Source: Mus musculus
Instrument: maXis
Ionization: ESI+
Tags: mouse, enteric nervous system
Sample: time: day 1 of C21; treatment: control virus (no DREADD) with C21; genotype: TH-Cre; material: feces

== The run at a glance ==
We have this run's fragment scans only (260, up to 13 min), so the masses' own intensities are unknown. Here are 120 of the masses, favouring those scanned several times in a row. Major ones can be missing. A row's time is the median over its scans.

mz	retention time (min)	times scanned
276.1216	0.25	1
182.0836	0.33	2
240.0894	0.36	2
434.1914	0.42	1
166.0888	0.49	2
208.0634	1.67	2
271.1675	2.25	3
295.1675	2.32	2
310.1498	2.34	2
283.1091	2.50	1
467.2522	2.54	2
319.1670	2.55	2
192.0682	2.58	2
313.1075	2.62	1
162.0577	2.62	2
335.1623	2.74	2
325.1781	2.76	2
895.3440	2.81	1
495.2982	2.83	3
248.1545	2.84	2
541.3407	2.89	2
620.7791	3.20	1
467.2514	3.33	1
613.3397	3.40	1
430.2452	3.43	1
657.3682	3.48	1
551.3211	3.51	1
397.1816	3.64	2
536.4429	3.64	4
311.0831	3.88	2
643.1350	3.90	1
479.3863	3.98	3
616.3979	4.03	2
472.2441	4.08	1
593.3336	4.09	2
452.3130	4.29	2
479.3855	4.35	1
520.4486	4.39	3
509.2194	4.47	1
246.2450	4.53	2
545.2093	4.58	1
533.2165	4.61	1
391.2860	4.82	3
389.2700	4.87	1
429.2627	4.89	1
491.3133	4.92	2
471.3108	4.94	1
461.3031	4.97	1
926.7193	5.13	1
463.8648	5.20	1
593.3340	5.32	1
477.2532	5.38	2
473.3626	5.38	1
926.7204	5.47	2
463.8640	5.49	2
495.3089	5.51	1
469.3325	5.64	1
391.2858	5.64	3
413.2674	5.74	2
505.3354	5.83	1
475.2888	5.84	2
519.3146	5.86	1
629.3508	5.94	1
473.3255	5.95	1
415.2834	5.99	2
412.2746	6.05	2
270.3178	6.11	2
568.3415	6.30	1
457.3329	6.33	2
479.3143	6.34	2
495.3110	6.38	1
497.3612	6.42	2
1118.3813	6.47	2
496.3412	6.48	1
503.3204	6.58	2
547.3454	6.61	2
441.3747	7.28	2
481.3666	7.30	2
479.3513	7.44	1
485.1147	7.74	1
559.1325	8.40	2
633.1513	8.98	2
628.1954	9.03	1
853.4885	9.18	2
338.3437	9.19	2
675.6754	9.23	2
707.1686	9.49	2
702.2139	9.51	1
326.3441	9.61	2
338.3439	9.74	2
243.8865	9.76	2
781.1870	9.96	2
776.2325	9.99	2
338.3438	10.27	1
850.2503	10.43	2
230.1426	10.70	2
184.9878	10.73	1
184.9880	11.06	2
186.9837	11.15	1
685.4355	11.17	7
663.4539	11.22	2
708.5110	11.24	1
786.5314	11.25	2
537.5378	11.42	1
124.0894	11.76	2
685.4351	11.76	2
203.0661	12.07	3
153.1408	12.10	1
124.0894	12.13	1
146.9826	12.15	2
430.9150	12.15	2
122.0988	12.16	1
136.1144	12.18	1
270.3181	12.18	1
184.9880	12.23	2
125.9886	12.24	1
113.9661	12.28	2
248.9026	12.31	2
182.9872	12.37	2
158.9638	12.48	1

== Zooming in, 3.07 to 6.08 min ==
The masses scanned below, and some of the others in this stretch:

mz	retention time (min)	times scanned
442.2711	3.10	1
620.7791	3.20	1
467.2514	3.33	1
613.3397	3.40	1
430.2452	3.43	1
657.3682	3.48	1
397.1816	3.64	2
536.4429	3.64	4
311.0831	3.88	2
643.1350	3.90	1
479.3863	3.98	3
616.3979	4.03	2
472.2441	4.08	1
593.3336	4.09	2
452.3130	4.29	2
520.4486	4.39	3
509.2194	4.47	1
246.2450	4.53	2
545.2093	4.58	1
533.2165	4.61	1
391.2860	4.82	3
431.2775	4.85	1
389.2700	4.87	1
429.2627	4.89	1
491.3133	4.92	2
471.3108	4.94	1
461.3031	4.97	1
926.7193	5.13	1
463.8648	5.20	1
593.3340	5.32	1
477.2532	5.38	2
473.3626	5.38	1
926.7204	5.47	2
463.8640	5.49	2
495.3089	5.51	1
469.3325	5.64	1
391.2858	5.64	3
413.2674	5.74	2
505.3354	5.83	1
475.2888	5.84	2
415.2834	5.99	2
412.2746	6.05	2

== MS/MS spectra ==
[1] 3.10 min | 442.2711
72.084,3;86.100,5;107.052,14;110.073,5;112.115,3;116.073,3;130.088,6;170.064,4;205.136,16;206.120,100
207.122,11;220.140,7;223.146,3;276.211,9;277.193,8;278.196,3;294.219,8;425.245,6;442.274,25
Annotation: Likely formula C25H35N3O4 ([M+H]+, ion C25H36N3O4+). Confidence 0.84. Class: Phenols.
Annotated peaks: 442.274: precursor | 294.219: C16H28N3O2+ | 277.193: C16H25N2O2+ | 276.211: C16H26N3O+ | 206.120: C12H16NO2+ | 205.136: C12H17N2O+ | 130.088: C6H12NO2+ | 110.073: C5H8N3+
Chance of each structure for C25H35N3O4 [M+H]+: NCCCCN(CCCNC(=O)CCc1ccc(O)cc1)C(=O)CCc1ccc(O)cc1 (in silico) (0.11) | O=C(CCc1ccc(O)cc1)NCCCCNCCCNC(=O)CCc1ccc(O)cc1 (in silico) (0.05) | none of these (0.84)

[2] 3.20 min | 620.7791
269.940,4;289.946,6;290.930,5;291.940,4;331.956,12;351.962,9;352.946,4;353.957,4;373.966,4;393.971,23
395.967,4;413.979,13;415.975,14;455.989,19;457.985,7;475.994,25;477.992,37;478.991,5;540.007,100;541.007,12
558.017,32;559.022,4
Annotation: Likely inorganic or metal-containing ion. Confidence 0.80.

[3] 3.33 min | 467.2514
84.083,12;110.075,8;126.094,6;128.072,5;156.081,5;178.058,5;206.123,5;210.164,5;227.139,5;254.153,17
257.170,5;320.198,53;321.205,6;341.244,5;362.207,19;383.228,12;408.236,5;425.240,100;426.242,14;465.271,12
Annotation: By mass alone: 126.094 C7H12NO+, 84.083 C5H10N+.

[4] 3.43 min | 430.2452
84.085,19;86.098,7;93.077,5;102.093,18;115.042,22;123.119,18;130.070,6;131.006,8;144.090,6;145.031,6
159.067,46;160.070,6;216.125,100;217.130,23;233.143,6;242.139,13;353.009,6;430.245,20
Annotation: Likely COC(=O)CCC(=O)OCCN1C(C)(C)CC(OC(=O)CCC(=O)OC)CC1(C)C (C21H35NO8, [M+H]+). Confidence 0.76. Class: Carboxylic acids and derivatives.
Annotated peaks: 430.245: precursor | 233.143: C11H21O5+ | 216.125: C10H18NO4+ | 159.067: C7H11O4+ from *CCOC(=O)CCC(=O)OC | 145.031: C9H5O2+ | 123.119: C9H15+ | 102.093: C5H12NO+ | 86.098: C5H12N+
Chance of each structure for C21H35NO8 [M+H]+: COC(=O)CCC(=O)OCCN1C(C)(C)CC(OC(=O)CCC(=O)OC)CC1(C)C (0.76) | none of these (0.24)

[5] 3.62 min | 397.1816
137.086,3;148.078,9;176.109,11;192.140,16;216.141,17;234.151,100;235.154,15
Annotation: Tentative composition C19H29N2O5S+. Confidence 0.56.
Annotated peaks: 234.151: C14H20NO2+ | 216.141: C14H18NO+ | 192.140: C12H18NO+ | 176.109: C11H14NO+ | 148.078: C9H10NO+

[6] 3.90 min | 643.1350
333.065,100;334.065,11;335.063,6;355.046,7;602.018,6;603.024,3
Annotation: Tentative composition C24H28N8NaO8S2+. Confidence 0.79.

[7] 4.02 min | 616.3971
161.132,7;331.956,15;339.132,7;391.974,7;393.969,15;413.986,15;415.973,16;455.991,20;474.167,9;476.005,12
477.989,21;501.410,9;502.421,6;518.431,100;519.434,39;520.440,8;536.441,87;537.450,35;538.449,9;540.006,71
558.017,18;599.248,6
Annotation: Likely formula C31H57N3O7S ([M+H]+, ion C31H58N3O7S+). Much of the strong signal is not assigned to this ion.

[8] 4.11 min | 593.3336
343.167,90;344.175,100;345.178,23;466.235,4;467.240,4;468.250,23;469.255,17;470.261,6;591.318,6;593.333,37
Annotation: Likely formula C33H44N4O6 ([M+H]+, ion C33H45N4O6+). Confidence 0.73. Class: Tetrapyrroles and derivatives.
Annotated peaks: 469.255: C30H33N2O3+
Chance of each structure for C33H44N4O6 [M+H]+: CCC1=C(C)C(Cc2[nH]c(C=C3N=C(CC4NC(=O)C(C)C4CC)C(C)=C3CCC(=O)O)c(CCC(=O)O)c2C)NC1=O (in silico) (0.16) | none of these (0.84)

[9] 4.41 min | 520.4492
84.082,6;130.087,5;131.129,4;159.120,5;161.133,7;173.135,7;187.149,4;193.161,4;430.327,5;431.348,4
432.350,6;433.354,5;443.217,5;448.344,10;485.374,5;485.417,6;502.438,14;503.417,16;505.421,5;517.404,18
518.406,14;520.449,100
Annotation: Tentative composition C31H58N3O3+. A better scan would help confirm this.

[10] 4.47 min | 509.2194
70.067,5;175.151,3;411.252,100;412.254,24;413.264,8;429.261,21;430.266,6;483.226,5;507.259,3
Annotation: Tentative composition C24H38NaO8S+. This ion alone may not settle the call.

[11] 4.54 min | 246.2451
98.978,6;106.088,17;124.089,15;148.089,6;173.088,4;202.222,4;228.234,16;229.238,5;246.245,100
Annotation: The ion is C14H32NO2+.

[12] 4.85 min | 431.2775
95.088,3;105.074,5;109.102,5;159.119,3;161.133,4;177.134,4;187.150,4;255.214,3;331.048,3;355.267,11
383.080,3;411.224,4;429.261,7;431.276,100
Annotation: By mass alone: 159.119 C12H15+, 109.102 C8H13+, 95.088 C7H11+.

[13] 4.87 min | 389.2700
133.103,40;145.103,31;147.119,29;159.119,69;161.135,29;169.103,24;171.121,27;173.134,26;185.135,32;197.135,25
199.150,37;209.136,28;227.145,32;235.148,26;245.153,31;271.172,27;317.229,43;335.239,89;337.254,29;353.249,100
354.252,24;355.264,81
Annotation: The ion is C24H37O4+. Confidence 1.00. Class: Steroids and steroid derivatives.
Annotated peaks: 353.249: C24H33O2+ (2 H2O lost) | 335.239: C24H31O+ (3 H2O lost) | 317.229: C24H29+ | 271.172: C18H23O2+ | 227.145: C16H19O+ | 209.136: C16H17+ | 199.150: C15H19+ | 197.135: C15H17+ | 185.135: C14H17+ | 173.134: C13H17+ | 169.103: C13H13+ | 161.135: C12H17+ | 159.119: C12H15+ | 147.119: C11H15+ | 145.103: C11H13+ | 133.103: C10H13+
Chance of each structure: 3,12-Diketocholanic acid, CC(CCC(=O)O)C1CCC2C3CCC4CC(=O)CCC4(C)C3CC(=O)C12C as [M+H]+ (0.27) | CC(CCC(=O)O)C1CCC2C3C(=O)C(O)C4CC(O)CCC4(C)C3CCC12C as [M+H-H2O]+ (0.06) | 7-Ketodeoxycholic acid, CC(CCC(=O)O)C1CCC2C3C(=O)CC4CC(O)CCC4(C)C3CC(O)C12C as [M+H-H2O]+ (0.04) | 3,7-Diketocholanic acid, CC(CCC(=O)O)C1CCC2C3C(=O)CC4CC(=O)CCC4(C)C3CCC12C as [M+H]+ (0.03) | CC(CCC(=O)O)C1CCC2C3C(=O)CC4CC(O)CCC4(C)C3C(O)CC12C as [M+H-H2O]+ (0.03) | none of these (0.57)

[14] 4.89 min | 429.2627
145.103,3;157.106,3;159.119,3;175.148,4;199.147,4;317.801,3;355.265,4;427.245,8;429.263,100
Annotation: The ion is C24H38NaO5+. A better scan would help confirm this. Confidence 0.94.
Annotated peaks: 429.263: precursor | 355.265: C22H36NaO2+ (C2H2O3 lost) | 159.119: C12H15+ | 145.103: C11H13+

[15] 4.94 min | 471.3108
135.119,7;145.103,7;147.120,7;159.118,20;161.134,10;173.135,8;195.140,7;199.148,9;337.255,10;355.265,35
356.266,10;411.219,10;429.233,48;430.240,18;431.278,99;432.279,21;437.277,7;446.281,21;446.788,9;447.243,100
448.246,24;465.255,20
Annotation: Tentative composition C29H43O5+. A better scan would help confirm this. Much of the strong signal is not assigned to this ion.

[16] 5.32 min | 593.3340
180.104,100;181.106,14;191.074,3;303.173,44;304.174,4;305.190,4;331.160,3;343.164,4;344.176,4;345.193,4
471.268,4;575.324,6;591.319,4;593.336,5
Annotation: [M+H]+ of C33H44N4O6; best candidate, uncertain: Urobilinogen, CCC1=C(C)C(Cc2[nH]c(Cc3[nH]c(CC4NC(=O)C(C)=C4CC)c(C)c3CCC(=O)O)c(CCC(=O)O)c2C)NC1=O. Confidence 0.63. Class: Tetrapyrroles and derivatives.
Annotated peaks: 593.336: precursor | 343.164: C14H23N4O6+ | 303.173: C17H23N2O3+ | 180.104: C10H14NO2+
Chance of each structure for C33H44N4O6 [M+H]+: Urobilinogen, CCC1=C(C)C(Cc2[nH]c(Cc3[nH]c(CC4NC(=O)C(C)=C4CC)c(C)c3CCC(=O)O)c(CCC(=O)O)c2C)NC1=O (0.63) | CCC1=C(C)C(Cc2[nH]c(Cc3[nH]c(CC4NC(=O)C(CC)=C4C)c(C)c3CCC(=O)O)c(CCC(=O)O)c2C)NC1=O (0.06) | none of these (0.31)

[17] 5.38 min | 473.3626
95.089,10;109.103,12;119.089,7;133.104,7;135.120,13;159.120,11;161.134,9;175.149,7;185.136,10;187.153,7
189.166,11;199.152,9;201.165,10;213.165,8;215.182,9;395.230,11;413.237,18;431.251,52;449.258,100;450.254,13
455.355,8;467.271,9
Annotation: Tentative composition C30H49O4+. Much of the strong signal is not assigned to this ion.

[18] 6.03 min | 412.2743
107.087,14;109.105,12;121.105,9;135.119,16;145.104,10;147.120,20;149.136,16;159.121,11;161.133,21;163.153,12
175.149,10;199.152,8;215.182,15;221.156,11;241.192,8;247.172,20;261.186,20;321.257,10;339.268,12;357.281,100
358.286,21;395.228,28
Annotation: By mass alone: 135.119 C10H15+, 107.087 C8H11+.

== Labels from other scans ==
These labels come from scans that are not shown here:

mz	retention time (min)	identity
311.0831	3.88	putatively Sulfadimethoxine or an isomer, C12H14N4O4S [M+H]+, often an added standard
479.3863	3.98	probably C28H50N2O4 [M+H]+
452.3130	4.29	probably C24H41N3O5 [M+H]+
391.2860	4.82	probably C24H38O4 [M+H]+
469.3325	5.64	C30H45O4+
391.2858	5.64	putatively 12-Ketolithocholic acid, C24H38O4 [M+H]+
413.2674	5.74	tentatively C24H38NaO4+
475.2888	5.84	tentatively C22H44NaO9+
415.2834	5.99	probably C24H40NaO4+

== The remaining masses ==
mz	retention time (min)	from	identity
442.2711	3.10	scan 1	probably C25H35N3O4 [M+H]+
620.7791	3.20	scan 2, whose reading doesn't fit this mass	unlabelled
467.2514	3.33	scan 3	unlabelled
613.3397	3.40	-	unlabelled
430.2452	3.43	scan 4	likely COC(=O)CCC(=O)OCCN1C(C)(C)CC(OC(=O)CCC(=O)OC)CC1(C)C, C21H35NO8 [M+H]+, usually a lab contaminant
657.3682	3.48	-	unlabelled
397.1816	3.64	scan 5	tentatively C19H29N2O5S+
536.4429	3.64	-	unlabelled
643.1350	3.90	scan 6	tentatively C24H28N8NaO8S2+
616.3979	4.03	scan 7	probably C31H57N3O7S [M+H]+ (the spectrum may be mixed)
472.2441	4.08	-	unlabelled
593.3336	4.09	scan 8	probably C33H44N4O6 [M+H]+
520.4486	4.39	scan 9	tentatively C31H58N3O3+
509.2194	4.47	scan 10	tentatively C24H38NaO8S+
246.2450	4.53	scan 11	probably C14H32NO2+
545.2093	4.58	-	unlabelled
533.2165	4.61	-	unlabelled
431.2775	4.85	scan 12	unlabelled
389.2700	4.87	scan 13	C24H37O4+
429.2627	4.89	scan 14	probably C24H38NaO5+
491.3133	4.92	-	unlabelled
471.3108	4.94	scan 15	tentatively C29H43O5+ (the spectrum may be mixed)
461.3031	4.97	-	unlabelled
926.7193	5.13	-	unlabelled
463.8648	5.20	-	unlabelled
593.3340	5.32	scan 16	tentatively Urobilinogen, C33H44N4O6 [M+H]+
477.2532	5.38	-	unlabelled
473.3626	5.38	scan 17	tentatively C30H49O4+ (the spectrum may be mixed)
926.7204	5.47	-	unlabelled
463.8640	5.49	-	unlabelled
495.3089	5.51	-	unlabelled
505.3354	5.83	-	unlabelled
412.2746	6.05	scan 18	unlabelled